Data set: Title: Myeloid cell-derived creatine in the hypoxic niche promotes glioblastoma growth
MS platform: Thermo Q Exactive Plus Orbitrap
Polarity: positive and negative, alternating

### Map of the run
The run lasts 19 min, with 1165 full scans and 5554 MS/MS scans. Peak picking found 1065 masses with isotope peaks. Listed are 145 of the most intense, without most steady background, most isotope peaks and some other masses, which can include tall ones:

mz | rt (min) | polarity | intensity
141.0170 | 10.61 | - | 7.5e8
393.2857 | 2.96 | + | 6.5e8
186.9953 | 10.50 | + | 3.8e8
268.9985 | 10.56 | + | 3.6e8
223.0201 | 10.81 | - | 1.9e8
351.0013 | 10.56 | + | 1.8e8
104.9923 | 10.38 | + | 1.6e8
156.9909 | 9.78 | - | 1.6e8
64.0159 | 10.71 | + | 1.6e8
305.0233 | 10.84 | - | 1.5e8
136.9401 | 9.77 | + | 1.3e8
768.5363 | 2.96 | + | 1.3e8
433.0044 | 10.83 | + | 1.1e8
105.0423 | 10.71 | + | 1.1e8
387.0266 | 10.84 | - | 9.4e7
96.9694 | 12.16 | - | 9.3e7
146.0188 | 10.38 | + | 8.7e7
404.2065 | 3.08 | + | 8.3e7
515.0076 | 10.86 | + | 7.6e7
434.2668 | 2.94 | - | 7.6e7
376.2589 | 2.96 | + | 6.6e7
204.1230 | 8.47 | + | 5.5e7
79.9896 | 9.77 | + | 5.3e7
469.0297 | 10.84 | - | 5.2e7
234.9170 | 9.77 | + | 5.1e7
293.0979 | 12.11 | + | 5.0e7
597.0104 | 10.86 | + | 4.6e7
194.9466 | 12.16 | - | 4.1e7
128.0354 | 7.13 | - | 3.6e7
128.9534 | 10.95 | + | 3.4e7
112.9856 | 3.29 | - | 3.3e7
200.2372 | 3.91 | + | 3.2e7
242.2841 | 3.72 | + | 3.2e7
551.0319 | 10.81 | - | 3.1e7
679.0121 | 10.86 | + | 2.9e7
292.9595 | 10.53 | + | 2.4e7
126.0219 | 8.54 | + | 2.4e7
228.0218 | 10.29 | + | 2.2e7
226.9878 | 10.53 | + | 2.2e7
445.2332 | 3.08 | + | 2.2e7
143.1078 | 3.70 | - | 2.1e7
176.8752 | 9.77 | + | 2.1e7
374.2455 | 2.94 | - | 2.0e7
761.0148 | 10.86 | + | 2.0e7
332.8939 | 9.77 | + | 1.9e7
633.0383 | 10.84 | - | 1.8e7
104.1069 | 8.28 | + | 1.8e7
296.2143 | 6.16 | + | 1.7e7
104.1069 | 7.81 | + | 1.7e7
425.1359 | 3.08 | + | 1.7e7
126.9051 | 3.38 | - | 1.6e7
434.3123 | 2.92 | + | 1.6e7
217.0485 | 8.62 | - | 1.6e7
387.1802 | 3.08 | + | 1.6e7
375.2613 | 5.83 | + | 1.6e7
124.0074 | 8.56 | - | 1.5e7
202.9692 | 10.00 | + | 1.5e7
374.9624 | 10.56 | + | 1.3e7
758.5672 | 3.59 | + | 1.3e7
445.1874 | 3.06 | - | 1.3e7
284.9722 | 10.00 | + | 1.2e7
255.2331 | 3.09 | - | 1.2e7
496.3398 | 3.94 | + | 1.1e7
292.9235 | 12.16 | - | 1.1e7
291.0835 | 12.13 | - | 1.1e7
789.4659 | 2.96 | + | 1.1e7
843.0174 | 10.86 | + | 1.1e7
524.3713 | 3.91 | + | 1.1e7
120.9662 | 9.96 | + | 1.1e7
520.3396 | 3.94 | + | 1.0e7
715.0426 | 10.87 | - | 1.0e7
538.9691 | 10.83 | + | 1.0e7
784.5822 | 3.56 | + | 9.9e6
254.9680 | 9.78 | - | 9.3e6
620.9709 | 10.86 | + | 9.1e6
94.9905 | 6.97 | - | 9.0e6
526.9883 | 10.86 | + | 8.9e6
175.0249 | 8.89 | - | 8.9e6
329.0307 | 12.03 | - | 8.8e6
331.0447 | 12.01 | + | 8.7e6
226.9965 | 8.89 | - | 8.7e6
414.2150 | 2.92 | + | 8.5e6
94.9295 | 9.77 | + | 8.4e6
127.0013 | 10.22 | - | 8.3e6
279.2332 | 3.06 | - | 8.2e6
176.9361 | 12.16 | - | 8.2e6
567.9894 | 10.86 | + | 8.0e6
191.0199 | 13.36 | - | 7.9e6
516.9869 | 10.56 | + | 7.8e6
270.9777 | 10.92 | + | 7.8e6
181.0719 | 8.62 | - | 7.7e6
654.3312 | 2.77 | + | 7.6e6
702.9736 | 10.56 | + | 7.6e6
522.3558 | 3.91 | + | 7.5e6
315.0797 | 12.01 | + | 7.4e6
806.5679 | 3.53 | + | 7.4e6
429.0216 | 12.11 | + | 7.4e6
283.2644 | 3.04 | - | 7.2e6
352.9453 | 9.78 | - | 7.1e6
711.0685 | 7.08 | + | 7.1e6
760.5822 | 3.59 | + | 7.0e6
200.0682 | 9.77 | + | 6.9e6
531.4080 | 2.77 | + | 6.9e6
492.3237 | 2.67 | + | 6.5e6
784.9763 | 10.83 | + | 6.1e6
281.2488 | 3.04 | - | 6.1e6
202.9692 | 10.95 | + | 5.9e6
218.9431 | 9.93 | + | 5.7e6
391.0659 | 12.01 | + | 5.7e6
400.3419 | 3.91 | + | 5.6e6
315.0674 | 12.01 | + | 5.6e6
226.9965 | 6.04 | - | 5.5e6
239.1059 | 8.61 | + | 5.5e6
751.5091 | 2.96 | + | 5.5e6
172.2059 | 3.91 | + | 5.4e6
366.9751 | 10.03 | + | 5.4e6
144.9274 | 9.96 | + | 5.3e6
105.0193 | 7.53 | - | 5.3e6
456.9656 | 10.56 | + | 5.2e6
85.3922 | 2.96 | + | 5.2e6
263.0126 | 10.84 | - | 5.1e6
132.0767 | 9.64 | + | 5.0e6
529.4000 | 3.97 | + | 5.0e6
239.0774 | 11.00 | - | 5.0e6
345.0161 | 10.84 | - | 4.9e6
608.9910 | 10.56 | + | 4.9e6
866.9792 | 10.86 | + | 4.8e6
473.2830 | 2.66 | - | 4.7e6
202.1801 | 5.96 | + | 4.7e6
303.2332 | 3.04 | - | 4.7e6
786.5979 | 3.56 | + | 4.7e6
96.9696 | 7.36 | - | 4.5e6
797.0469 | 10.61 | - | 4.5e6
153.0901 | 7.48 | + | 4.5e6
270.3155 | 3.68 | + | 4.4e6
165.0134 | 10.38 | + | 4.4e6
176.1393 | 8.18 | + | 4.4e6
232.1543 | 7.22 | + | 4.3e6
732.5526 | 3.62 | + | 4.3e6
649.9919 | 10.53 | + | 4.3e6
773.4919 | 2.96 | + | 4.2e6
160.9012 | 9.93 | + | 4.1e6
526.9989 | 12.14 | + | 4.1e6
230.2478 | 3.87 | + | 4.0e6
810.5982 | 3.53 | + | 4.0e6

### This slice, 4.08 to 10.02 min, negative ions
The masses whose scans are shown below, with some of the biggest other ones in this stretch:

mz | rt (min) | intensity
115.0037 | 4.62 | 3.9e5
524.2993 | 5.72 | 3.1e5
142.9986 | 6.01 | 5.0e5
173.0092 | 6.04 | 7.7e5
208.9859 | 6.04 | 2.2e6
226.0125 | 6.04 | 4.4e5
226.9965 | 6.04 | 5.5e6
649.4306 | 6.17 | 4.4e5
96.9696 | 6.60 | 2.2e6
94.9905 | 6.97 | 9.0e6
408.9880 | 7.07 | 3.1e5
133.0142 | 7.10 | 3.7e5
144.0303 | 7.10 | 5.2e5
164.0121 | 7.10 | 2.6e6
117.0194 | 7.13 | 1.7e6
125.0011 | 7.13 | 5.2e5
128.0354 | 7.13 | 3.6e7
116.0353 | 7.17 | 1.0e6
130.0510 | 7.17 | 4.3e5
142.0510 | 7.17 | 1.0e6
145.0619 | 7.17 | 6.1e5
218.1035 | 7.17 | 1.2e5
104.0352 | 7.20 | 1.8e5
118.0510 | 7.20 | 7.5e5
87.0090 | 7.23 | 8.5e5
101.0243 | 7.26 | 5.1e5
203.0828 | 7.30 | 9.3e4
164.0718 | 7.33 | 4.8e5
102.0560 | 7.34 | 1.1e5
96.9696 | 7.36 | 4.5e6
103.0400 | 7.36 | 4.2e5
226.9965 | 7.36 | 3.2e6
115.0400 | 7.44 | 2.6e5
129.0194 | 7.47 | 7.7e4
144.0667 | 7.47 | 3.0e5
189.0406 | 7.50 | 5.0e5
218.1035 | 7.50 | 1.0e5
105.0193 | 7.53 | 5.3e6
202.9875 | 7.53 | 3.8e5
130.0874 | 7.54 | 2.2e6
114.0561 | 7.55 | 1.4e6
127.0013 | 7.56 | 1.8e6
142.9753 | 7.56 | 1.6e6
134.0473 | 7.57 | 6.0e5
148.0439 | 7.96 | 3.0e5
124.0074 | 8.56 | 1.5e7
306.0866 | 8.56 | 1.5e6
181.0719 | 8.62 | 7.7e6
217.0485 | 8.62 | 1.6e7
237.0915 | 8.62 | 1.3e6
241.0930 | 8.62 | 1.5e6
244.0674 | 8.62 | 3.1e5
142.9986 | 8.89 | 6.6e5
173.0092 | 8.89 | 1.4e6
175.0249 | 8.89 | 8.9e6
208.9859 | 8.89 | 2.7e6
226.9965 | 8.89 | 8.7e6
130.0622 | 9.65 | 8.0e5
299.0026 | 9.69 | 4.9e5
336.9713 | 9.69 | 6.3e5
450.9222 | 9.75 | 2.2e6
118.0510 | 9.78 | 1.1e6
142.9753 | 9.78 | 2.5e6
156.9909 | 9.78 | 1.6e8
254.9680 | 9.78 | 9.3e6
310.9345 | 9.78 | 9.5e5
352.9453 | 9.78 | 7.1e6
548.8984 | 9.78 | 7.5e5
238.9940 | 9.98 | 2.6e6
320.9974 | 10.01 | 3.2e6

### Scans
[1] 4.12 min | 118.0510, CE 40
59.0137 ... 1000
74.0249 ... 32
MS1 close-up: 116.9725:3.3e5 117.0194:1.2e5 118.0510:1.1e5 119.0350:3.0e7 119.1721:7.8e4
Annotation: Ion C4H8NO3-, likely [M-H]- of C4H9NO3; structure open.
Peak formulas, by exact mass: 59.0137: C2H3O2- (C2H5NO lost)
Ranked candidates for C4H9NO3 [M-H]-: threonine, CC(O)C(N)C(=O)O (44%) | N-hydroxy-N-(2-hydroxyethyl)acetamide, CC(=O)N(O)CCO (9%) | .gamma.-Amino-.beta.-hydroxybutyric acid, NCC(O)CC(=O)O (8%) | N-ethoxy-N-hydroxyacetamide, CCON(O)C(C)=O (8%) | N-hydroxy-N-(1-hydroxyethyl)acetamide, CC(=O)N(O)C(C)O (5%) | not listed (26%)

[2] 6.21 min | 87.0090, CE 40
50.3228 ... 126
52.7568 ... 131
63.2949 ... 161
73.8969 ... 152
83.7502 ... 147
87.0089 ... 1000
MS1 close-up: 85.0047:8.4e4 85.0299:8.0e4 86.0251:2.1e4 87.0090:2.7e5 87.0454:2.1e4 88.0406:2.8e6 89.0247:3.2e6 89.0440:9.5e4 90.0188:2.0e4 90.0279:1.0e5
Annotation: Best ion formula, uncertain: C3H3O3-. A better scan would help confirm this.

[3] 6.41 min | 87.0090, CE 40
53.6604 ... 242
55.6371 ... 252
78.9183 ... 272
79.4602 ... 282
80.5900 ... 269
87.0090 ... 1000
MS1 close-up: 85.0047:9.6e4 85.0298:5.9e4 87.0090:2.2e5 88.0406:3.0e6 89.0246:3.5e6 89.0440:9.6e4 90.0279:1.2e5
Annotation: Best ion formula, uncertain: C3H3O3-. A better scan would help confirm this. Some main peaks are unassigned, so the spectrum may be mixed.

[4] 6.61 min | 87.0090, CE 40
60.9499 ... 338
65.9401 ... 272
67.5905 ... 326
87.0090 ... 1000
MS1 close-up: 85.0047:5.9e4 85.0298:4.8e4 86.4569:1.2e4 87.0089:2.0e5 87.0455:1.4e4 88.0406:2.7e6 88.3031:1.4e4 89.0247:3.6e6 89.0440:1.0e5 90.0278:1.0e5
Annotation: Best ion formula, uncertain: C3H3O3-. A better scan would help confirm this.

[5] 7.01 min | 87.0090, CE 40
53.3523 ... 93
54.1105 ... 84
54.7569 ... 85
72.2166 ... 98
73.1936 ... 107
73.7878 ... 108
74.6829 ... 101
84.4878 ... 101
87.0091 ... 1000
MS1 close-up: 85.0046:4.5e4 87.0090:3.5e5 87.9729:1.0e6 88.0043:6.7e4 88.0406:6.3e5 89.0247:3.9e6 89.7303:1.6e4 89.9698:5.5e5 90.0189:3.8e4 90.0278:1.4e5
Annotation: Composition C3H3O3-; not identified further. A better scan would help confirm this.

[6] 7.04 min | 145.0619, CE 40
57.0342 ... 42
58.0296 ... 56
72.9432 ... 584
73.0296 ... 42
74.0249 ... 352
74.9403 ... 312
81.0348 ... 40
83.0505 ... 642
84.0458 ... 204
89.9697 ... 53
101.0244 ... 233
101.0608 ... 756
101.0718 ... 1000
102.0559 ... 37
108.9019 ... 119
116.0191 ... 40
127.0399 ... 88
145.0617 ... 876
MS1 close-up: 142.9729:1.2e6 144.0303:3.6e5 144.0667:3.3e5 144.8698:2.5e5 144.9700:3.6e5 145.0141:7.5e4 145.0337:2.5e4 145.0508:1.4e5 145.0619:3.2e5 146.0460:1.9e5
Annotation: [M-H]- of C5H10N2O3; probably Ala-gly, CC(N)C(=O)NCC(=O)O or a near isomer. The spectrum may be mixed.

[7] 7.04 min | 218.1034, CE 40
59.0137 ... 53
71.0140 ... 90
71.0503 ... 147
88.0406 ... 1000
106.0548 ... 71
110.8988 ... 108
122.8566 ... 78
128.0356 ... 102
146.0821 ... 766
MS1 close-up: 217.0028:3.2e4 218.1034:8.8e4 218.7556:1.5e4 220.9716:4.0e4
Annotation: pantothenic acid, C9H17NO5, [M-H]-, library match (level 2). SMILES C(O)(C(=O)NCCC(=O)O)C(C)(C)CO.
Peak formulas, by exact mass: 59.0137: C2H3O2- acetate or sugar cross-ring ion | 71.0140: C3H3O2- | 71.0503: C4H7O- | 88.0406: C3H6NO2- | 146.0821: C6H12NO3- (C3H4O2 lost)

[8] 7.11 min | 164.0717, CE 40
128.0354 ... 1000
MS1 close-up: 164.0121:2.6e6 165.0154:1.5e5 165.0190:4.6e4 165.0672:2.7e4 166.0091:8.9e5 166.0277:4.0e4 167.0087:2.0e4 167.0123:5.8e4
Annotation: Composition C9H10NO2-; not identified further. A better scan would help confirm this. Some main peaks are unassigned, so the spectrum may be mixed. The spectrum may be mixed.

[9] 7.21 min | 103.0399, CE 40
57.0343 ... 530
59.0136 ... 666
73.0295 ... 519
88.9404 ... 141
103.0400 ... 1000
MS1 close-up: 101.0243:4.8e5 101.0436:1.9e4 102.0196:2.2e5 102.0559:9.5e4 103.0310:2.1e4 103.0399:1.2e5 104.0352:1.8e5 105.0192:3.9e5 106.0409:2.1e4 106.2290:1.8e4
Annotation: Composition C4H7O3-; not identified further.
Peak formulas, by exact mass: 57.0343: C3H5O- (CH2O2 lost) | 59.0136: C2H3O2- (C2H4O lost) | 73.0295: C3H5O2- (CH2O lost) | 103.0400: C4H7O3- precursor

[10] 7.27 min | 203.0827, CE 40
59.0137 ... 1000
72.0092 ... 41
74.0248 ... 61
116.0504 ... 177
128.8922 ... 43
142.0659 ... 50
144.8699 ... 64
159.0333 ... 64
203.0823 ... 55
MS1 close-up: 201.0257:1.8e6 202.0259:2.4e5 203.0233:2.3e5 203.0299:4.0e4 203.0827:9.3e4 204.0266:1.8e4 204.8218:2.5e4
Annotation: [M-H]- of C11H12N2O2; best candidate, uncertain: Tryptophan, NC(Cc1c[nH]c2ccccc12)C(=O)O. This spectrum alone may not be enough to confirm it. The spectrum may be mixed.
Peak formulas, by exact mass: 59.0137: C2H3O2- | 72.0092: C2H2NO2- | 74.0248: C2H4NO2- | 116.0504: C8H6N- (C3H5NO2 lost) | 142.0659: C10H8N- (CH3NO2 lost) | 203.0823: C11H11N2O2- precursor
Ranked candidates for C11H12N2O2 [M-H]-: Tryptophan, NC(Cc1c[nH]c2ccccc12)C(=O)O (53%) | not listed (47%)

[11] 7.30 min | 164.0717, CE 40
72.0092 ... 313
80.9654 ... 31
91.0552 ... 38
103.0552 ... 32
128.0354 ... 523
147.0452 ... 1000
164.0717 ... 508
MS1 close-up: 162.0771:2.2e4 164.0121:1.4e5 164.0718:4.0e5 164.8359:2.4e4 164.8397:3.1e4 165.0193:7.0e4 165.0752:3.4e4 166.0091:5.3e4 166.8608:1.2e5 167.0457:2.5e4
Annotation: [M-H]- of C9H11NO2: Phenylalanine, NC(Cc1ccccc1)C(=O)O. Class: Carboxylic acids and derivatives.
Peak formulas, by exact mass: 72.0092: C2H2NO2- (C7H8 lost) | 147.0452: C9H7O2- (NH3 lost) | 164.0717: C9H10NO2- precursor
Ranked candidates for C9H11NO2 [M-H]-: Phenylalanine, NC(Cc1ccccc1)C(=O)O (95%) | not listed (5%)

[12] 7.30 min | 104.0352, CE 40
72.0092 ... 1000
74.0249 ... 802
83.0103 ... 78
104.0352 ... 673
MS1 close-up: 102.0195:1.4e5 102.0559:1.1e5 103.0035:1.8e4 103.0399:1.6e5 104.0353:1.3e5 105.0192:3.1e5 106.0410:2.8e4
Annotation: Ion C3H6NO3-, likely [M-H]- of C3H7NO3; structure open.
Peak formulas, by exact mass: 72.0092: C2H2NO2- (CH4O lost) | 74.0249: C2H4NO2- (CH2O lost) | 104.0352: C3H6NO3- precursor
Ranked candidates for C3H7NO3 [M-H]-: SERINE, NC(CO)C(=O)O (48%) | 1-amino-1,3-dihydroxypropan-2-one, NC(O)C(=O)CO (10%) | 2,3-dihydroxypropanamide, NC(=O)C(O)CO (10%) | not listed (32%)

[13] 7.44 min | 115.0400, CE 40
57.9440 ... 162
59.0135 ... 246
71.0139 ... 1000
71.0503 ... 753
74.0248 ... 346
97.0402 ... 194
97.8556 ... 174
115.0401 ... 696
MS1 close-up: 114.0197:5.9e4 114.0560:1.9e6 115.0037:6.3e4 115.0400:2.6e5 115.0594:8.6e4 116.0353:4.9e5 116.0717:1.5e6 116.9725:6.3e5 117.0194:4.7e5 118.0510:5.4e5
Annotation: Ion C5H7O3-, likely [M-H]- of C5H8O3; structure open.
Peak formulas, by exact mass: 59.0135: C2H3O2- (C3H4O lost) | 71.0139: C3H3O2- (C2H4O lost) | 71.0503: C4H7O- (CO2 lost) | 115.0401: C5H7O3- precursor
Ranked candidates for C5H8O3 [M-H]-: 5-oxopentanoate, O=CCCCC(=O)O (17%) | not listed (83%)

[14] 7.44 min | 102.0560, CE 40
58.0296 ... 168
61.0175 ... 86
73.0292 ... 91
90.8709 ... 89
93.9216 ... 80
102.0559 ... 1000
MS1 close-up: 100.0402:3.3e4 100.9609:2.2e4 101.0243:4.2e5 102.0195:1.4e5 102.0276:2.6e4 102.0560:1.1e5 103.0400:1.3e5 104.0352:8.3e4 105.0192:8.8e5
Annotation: Ion C4H8NO2-, likely [M-H]- of C4H9NO2; structure open.
Peak formulas, by exact mass: 58.0296: C2H4NO- (C2H4O lost) | 73.0292: C3H5O2- (CH3N lost) | 102.0559: C4H8NO2- precursor
Ranked candidates for C4H9NO2 [M-H]-: N-(2-Hydroxyethyl)acetamide, CC(=O)NCCO (17%) | not listed (83%)

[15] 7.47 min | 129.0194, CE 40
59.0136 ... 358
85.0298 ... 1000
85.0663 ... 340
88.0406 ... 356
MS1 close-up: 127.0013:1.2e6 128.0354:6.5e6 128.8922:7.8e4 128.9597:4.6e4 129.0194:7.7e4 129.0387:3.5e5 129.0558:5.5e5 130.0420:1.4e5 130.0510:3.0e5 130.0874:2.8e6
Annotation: Ion C5H5O4-, likely [M-H]- of C5H6O4; structure open.
Peak formulas, by exact mass: 59.0136: C2H3O2- (C3H2O2 lost) | 85.0298: C4H5O2- (CO2 lost)

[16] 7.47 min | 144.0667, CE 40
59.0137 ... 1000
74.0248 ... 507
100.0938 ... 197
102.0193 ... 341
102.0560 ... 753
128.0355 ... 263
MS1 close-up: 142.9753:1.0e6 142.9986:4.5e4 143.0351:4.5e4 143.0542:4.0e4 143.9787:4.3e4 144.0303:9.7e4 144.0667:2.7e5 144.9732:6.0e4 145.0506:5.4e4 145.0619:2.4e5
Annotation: Ion C6H10NO3-, likely [M-H]- of C6H11NO3; structure open.
Peak formulas, by exact mass: 59.0137: C2H3O2- (C4H7NO lost) | 74.0248: C2H4NO2- (C4H6O lost) | 102.0193: C3H4NO3- (C3H6 lost) | 102.0560: C4H8NO2- (C2H2O lost) | 128.0355: C5H6NO3- (CH4 lost)

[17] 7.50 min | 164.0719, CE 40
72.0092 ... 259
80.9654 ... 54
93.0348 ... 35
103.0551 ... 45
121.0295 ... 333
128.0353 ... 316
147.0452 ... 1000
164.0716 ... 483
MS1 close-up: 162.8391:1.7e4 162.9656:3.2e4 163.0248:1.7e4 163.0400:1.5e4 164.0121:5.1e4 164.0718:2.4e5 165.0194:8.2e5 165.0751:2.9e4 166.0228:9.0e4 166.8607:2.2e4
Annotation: [M-H]- of C9H11NO2: Phenylalanine, NC(Cc1ccccc1)C(=O)O. Class: Carboxylic acids and derivatives.
Peak formulas, by exact mass: 72.0092: C2H2NO2- (C7H8 lost) | 103.0551: C8H7- (CH3NO2 lost) | 121.0295: C7H5O2- (C2H5N lost) | 147.0452: C9H7O2- (NH3 lost) | 164.0716: C9H10NO2- precursor
Ranked candidates for C9H11NO2 [M-H]-: Phenylalanine, NC(Cc1ccccc1)C(=O)O (92%) | not listed (8%)

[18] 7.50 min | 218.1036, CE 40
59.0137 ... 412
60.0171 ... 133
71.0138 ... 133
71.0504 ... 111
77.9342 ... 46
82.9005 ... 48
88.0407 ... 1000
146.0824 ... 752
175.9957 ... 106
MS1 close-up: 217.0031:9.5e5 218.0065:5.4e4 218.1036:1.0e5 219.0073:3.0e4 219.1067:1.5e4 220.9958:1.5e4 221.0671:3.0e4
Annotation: C9H17NO5, seen as [M-H]-. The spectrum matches pantothenic acid, C(=O)(NCCC(=O)O)C(O)C(C)(C)CO (MSI level 2). Belongs to Organic oxygen compounds / Organooxygen compounds.
Peak formulas, by exact mass: 59.0137: C2H3O2- acetate or sugar cross-ring ion | 71.0138: C3H3O2- | 71.0504: C4H7O- | 88.0407: C3H6NO2- | 146.0824: C6H12NO3- (C3H4O2 lost)

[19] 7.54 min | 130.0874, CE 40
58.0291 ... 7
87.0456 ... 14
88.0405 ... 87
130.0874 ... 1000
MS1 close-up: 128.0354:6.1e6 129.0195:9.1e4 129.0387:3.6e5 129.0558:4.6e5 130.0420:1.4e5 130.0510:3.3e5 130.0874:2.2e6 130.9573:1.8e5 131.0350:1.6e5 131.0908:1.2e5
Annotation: Composition C6H12NO2-; not identified further. Class: Carboxylic acids and derivatives. Possibly formed in the source.
Peak formulas, by exact mass: 58.0291: C2H4NO- (C4H8O lost) | 87.0456: C4H7O2- (C2H5N lost) | 88.0405: C3H6NO2- (C3H6 lost) | 130.0874: C6H12NO2- precursor

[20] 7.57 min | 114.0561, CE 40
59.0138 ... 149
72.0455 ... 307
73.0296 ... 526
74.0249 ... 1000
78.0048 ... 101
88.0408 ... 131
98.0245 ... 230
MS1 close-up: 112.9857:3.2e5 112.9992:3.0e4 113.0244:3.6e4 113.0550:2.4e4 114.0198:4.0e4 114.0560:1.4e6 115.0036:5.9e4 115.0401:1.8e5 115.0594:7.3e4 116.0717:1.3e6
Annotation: Ion C5H8NO2-, likely [M-H]- of C5H9NO2; structure open.
Peak formulas, by exact mass: 59.0138: C2H3O2- (C3H5N lost) | 72.0455: C3H6NO- (C2H2O lost) | 73.0296: C3H5O2- (C2H3N lost) | 74.0249: C2H4NO2- (C3H4 lost) | 88.0408: C3H6NO2- (C2H2 lost) | 98.0245: C4H4NO2- (CH4 lost)
Ranked candidates for C5H9NO2 [M-H]-: N-Methyldiacetamide, CC(=O)N(C)C(C)=O (6%) | 2-(prop-1-en-2-ylamino)acetic acid, C=C(C)NCC(=O)O (6%) | N-hydroxy-N-prop-1-en-2-ylacetamide, C=C(C)N(O)C(C)=O (3%) | N-(2-oxopropyl)acetamide, CC(=O)CNC(C)=O (3%) | not listed (82%)

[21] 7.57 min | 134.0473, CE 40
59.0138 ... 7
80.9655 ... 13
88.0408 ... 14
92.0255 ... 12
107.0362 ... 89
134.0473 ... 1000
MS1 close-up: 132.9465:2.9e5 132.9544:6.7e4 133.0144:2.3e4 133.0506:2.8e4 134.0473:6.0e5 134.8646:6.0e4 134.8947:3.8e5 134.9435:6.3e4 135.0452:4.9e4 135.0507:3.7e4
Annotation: Composition C5H4N5-; not identified further.
Peak formulas, by exact mass: 92.0255: C4H2N3- (CH2N2 lost) | 107.0362: C4H3N4- (HCN lost) | 134.0473: C5H4N5- precursor

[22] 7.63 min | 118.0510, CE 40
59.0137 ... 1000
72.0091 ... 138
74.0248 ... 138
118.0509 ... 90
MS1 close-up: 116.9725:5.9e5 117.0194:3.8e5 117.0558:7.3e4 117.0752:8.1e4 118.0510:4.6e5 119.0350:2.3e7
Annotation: Ion C4H8NO3-, likely [M-H]- of C4H9NO3; structure open. Class: Carboxylic acids and derivatives.
Peak formulas, by exact mass: 59.0137: C2H3O2- (C2H5NO lost) | 72.0091: C2H2NO2- (C2H6O lost) | 74.0248: C2H4NO2- (C2H4O lost) | 118.0509: C4H8NO3- precursor
Ranked candidates for C4H9NO3 [M-H]-: threonine, CC(O)C(N)C(=O)O (44%) | N-hydroxy-N-(2-hydroxyethyl)acetamide, CC(=O)N(O)CCO (9%) | .gamma.-Amino-.beta.-hydroxybutyric acid, NCC(O)CC(=O)O (8%) | N-ethoxy-N-hydroxyacetamide, CCON(O)C(C)=O (8%) | N-hydroxy-N-(1-hydroxyethyl)acetamide, CC(=O)N(O)C(C)O (5%) | not listed (26%)

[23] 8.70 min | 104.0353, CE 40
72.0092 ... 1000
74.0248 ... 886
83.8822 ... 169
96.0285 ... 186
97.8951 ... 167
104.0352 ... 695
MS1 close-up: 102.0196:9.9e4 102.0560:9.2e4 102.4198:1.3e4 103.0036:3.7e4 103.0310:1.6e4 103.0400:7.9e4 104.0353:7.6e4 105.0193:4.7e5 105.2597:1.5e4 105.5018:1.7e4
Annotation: Ion C3H6NO3-, likely [M-H]- of C3H7NO3; structure open.
Peak formulas, by exact mass: 72.0092: C2H2NO2- (CH4O lost) | 74.0248: C2H4NO2- (CH2O lost) | 104.0352: C3H6NO3- precursor
Ranked candidates for C3H7NO3 [M-H]-: SERINE, NC(CO)C(=O)O (48%) | 1-amino-1,3-dihydroxypropan-2-one, NC(O)C(=O)CO (10%) | 2,3-dihydroxypropanamide, NC(=O)C(O)CO (9%) | not listed (33%)

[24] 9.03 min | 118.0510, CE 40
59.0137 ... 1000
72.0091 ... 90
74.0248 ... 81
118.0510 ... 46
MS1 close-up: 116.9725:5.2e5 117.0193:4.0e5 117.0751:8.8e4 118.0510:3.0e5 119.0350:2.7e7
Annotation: Ion C4H8NO3-, likely [M-H]- of C4H9NO3; structure open. Class: Carboxylic acids and derivatives.
Peak formulas, by exact mass: 59.0137: C2H3O2- (C2H5NO lost) | 72.0091: C2H2NO2- (C2H6O lost) | 74.0248: C2H4NO2- (C2H4O lost) | 118.0510: C4H8NO3- precursor
Ranked candidates for C4H9NO3 [M-H]-: threonine, CC(O)C(N)C(=O)O (44%) | N-hydroxy-N-(2-hydroxyethyl)acetamide, CC(=O)N(O)CCO (9%) | .gamma.-Amino-.beta.-hydroxybutyric acid, NCC(O)CC(=O)O (8%) | N-ethoxy-N-hydroxyacetamide, CCON(O)C(C)=O (8%) | N-hydroxy-N-(1-hydroxyethyl)acetamide, CC(=O)N(O)C(C)O (5%) | not listed (26%)

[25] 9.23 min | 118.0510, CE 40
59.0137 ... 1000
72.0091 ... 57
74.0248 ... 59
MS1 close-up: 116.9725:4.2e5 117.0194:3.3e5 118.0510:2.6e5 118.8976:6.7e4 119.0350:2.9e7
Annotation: Ion C4H8NO3-, likely [M-H]- of C4H9NO3; structure open. Class: Carboxylic acids and derivatives.
Peak formulas, by exact mass: 59.0137: C2H3O2- (C2H5NO lost) | 72.0091: C2H2NO2- (C2H6O lost) | 74.0248: C2H4NO2- (C2H4O lost)
Ranked candidates for C4H9NO3 [M-H]-: threonine, CC(O)C(N)C(=O)O (44%) | N-hydroxy-N-(2-hydroxyethyl)acetamide, CC(=O)N(O)CCO (9%) | .gamma.-Amino-.beta.-hydroxybutyric acid, NCC(O)CC(=O)O (8%) | N-ethoxy-N-hydroxyacetamide, CCON(O)C(C)=O (8%) | N-hydroxy-N-(1-hydroxyethyl)acetamide, CC(=O)N(O)C(C)O (5%) | not listed (26%)

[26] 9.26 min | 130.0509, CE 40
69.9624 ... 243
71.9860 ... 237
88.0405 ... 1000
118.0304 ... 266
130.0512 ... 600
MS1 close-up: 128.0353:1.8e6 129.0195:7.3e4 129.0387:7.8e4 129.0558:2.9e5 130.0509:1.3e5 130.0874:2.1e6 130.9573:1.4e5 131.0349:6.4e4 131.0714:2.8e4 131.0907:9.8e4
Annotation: Ion C5H8NO3-, likely [M-H]- of C5H9NO3; structure open. Class: Carboxylic acids and derivatives.
Peak formulas, by exact mass: 88.0405: C3H6NO2- (C2H2O lost) | 130.0512: C5H8NO3- precursor
Ranked candidates for C5H9NO3 [M-H]-: N-acetylalanine, CC(=O)NC(C)C(=O)O (41%) | 2-(1-hydroxyethenylamino)propanoic acid, C=C(O)NC(C)C(=O)O (20%) | N-Acetyl-beta-alanine, CC(=O)NCCC(=O)O (16%) | not listed (23%)

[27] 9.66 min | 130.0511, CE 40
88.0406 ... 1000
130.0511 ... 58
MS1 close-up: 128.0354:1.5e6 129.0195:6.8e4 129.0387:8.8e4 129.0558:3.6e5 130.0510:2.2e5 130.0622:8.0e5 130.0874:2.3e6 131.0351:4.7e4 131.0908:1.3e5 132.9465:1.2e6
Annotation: Ion C5H8NO3-, likely [M-H]- of C5H9NO3; structure open. The spectrum may be mixed.
Peak formulas, by exact mass: 88.0406: C3H6NO2- (C2H2O lost) | 130.0511: C5H8NO3- precursor
Ranked candidates for C5H9NO3 [M-H]-: N-acetylalanine, CC(=O)NC(C)C(=O)O (41%) | 2-(1-hydroxyethenylamino)propanoic acid, C=C(O)NC(C)C(=O)O (15%) | N-Acetyl-beta-alanine, CC(=O)NCCC(=O)O (9%) | not listed (35%)

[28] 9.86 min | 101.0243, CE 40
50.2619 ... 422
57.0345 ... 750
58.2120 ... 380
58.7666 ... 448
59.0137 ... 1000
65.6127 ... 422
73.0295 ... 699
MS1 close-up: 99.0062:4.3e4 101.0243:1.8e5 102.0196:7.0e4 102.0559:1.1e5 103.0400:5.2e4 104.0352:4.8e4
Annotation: Composition C4H5O3-; not identified further.
Peak formulas, by exact mass: 57.0345: C3H5O- (CO2 lost) | 59.0137: C2H3O2- (C2H2O lost) | 73.0295: C3H5O2- (CO lost)

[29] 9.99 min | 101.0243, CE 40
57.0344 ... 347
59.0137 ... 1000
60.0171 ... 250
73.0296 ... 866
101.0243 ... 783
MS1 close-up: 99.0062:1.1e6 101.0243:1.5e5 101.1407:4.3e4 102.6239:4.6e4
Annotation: Composition C4H5O3-; not identified further.
Peak formulas, by exact mass: 57.0344: C3H5O- (CO2 lost) | 59.0137: C2H3O2- (C2H2O lost) | 73.0296: C3H5O2- (CO lost) | 101.0243: C4H5O3- precursor

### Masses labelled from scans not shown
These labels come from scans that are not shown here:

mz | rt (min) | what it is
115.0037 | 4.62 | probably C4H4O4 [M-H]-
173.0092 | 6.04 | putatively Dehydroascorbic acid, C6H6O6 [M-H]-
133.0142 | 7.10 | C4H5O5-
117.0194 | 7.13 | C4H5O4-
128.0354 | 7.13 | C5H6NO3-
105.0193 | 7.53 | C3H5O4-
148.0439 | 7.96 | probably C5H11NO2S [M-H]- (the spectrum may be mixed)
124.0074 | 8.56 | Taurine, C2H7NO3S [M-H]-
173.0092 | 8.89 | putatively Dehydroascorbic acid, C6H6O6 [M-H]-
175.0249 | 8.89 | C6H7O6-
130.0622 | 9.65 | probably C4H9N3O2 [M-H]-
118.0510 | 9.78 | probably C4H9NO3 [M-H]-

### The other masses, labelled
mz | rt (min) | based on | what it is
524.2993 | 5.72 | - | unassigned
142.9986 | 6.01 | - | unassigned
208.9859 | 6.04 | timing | probably [M+Cl]- of the molecule that gives 173.0092 (putatively Dehydroascorbic acid)
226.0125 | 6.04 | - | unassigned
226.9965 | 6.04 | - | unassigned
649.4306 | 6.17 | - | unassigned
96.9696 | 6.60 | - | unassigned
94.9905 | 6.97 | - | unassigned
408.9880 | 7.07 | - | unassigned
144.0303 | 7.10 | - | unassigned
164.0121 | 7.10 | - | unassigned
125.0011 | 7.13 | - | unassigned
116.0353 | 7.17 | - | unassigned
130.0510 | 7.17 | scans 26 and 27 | probably C5H9NO3 [M-H]-
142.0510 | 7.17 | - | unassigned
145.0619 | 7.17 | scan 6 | likely Ala-gly or an isomer, C5H10N2O3 [M-H]- (the spectrum may be mixed)
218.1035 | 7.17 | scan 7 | putatively pantothenic acid, C9H17NO5 [M-H]-
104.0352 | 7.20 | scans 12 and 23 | probably C3H7NO3 [M-H]-
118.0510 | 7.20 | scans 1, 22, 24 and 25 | probably C4H9NO3 [M-H]-
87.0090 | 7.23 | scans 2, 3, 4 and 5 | tentatively C3H3O3-
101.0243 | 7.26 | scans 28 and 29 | C4H5O3-
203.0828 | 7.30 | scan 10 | tentatively Tryptophan, C11H12N2O2 [M-H]- (the spectrum may be mixed)
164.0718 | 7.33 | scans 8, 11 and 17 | Phenylalanine, C9H11NO2 [M-H]-
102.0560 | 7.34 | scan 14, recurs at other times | probably C4H9NO2 [M-H]- (perhaps background, or a peak's tail)
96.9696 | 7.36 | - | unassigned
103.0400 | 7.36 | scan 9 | C4H7O3-
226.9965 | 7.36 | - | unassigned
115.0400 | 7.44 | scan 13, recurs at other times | probably C5H8O3 [M-H]- (perhaps background, or a peak's tail)
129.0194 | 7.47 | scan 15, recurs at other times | probably C5H6O4 [M-H]- (perhaps background, or a peak's tail)
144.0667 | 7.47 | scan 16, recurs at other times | probably C6H11NO3 [M-H]- (perhaps background, or a peak's tail)
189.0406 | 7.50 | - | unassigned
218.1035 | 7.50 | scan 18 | putatively pantothenic acid, C9H17NO5 [M-H]-
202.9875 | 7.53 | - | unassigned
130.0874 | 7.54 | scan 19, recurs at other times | C6H12NO2- (perhaps background, or a peak's tail)
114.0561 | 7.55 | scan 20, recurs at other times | probably C5H9NO2 [M-H]- (perhaps background, or a peak's tail)
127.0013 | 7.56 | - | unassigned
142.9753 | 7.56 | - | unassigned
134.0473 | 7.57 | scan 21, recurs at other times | C5H4N5- (perhaps background, or a peak's tail)
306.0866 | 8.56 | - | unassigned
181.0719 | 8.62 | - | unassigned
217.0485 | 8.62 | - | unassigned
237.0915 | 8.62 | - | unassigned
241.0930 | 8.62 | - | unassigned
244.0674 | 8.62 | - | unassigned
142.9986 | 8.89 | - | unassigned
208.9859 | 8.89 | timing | probably [M+Cl]- of the molecule that gives 173.0092 (putatively Dehydroascorbic acid)
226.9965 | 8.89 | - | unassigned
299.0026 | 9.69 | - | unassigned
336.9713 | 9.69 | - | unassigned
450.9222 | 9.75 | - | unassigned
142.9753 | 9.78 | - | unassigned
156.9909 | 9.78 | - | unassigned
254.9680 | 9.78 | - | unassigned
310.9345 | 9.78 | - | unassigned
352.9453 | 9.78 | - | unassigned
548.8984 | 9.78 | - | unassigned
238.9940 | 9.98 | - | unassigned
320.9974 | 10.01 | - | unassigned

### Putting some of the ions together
- At 6.04 min, 2 masses probably come from one molecule, putatively Dehydroascorbic acid (C6H6O6): 173.0092 [M-H]- and 208.9859 [M+Cl]-.
- At 8.89 min, 2 masses probably come from one molecule, putatively Dehydroascorbic acid (C6H6O6): 173.0092 [M-H]- and 208.9859 [M+Cl]-.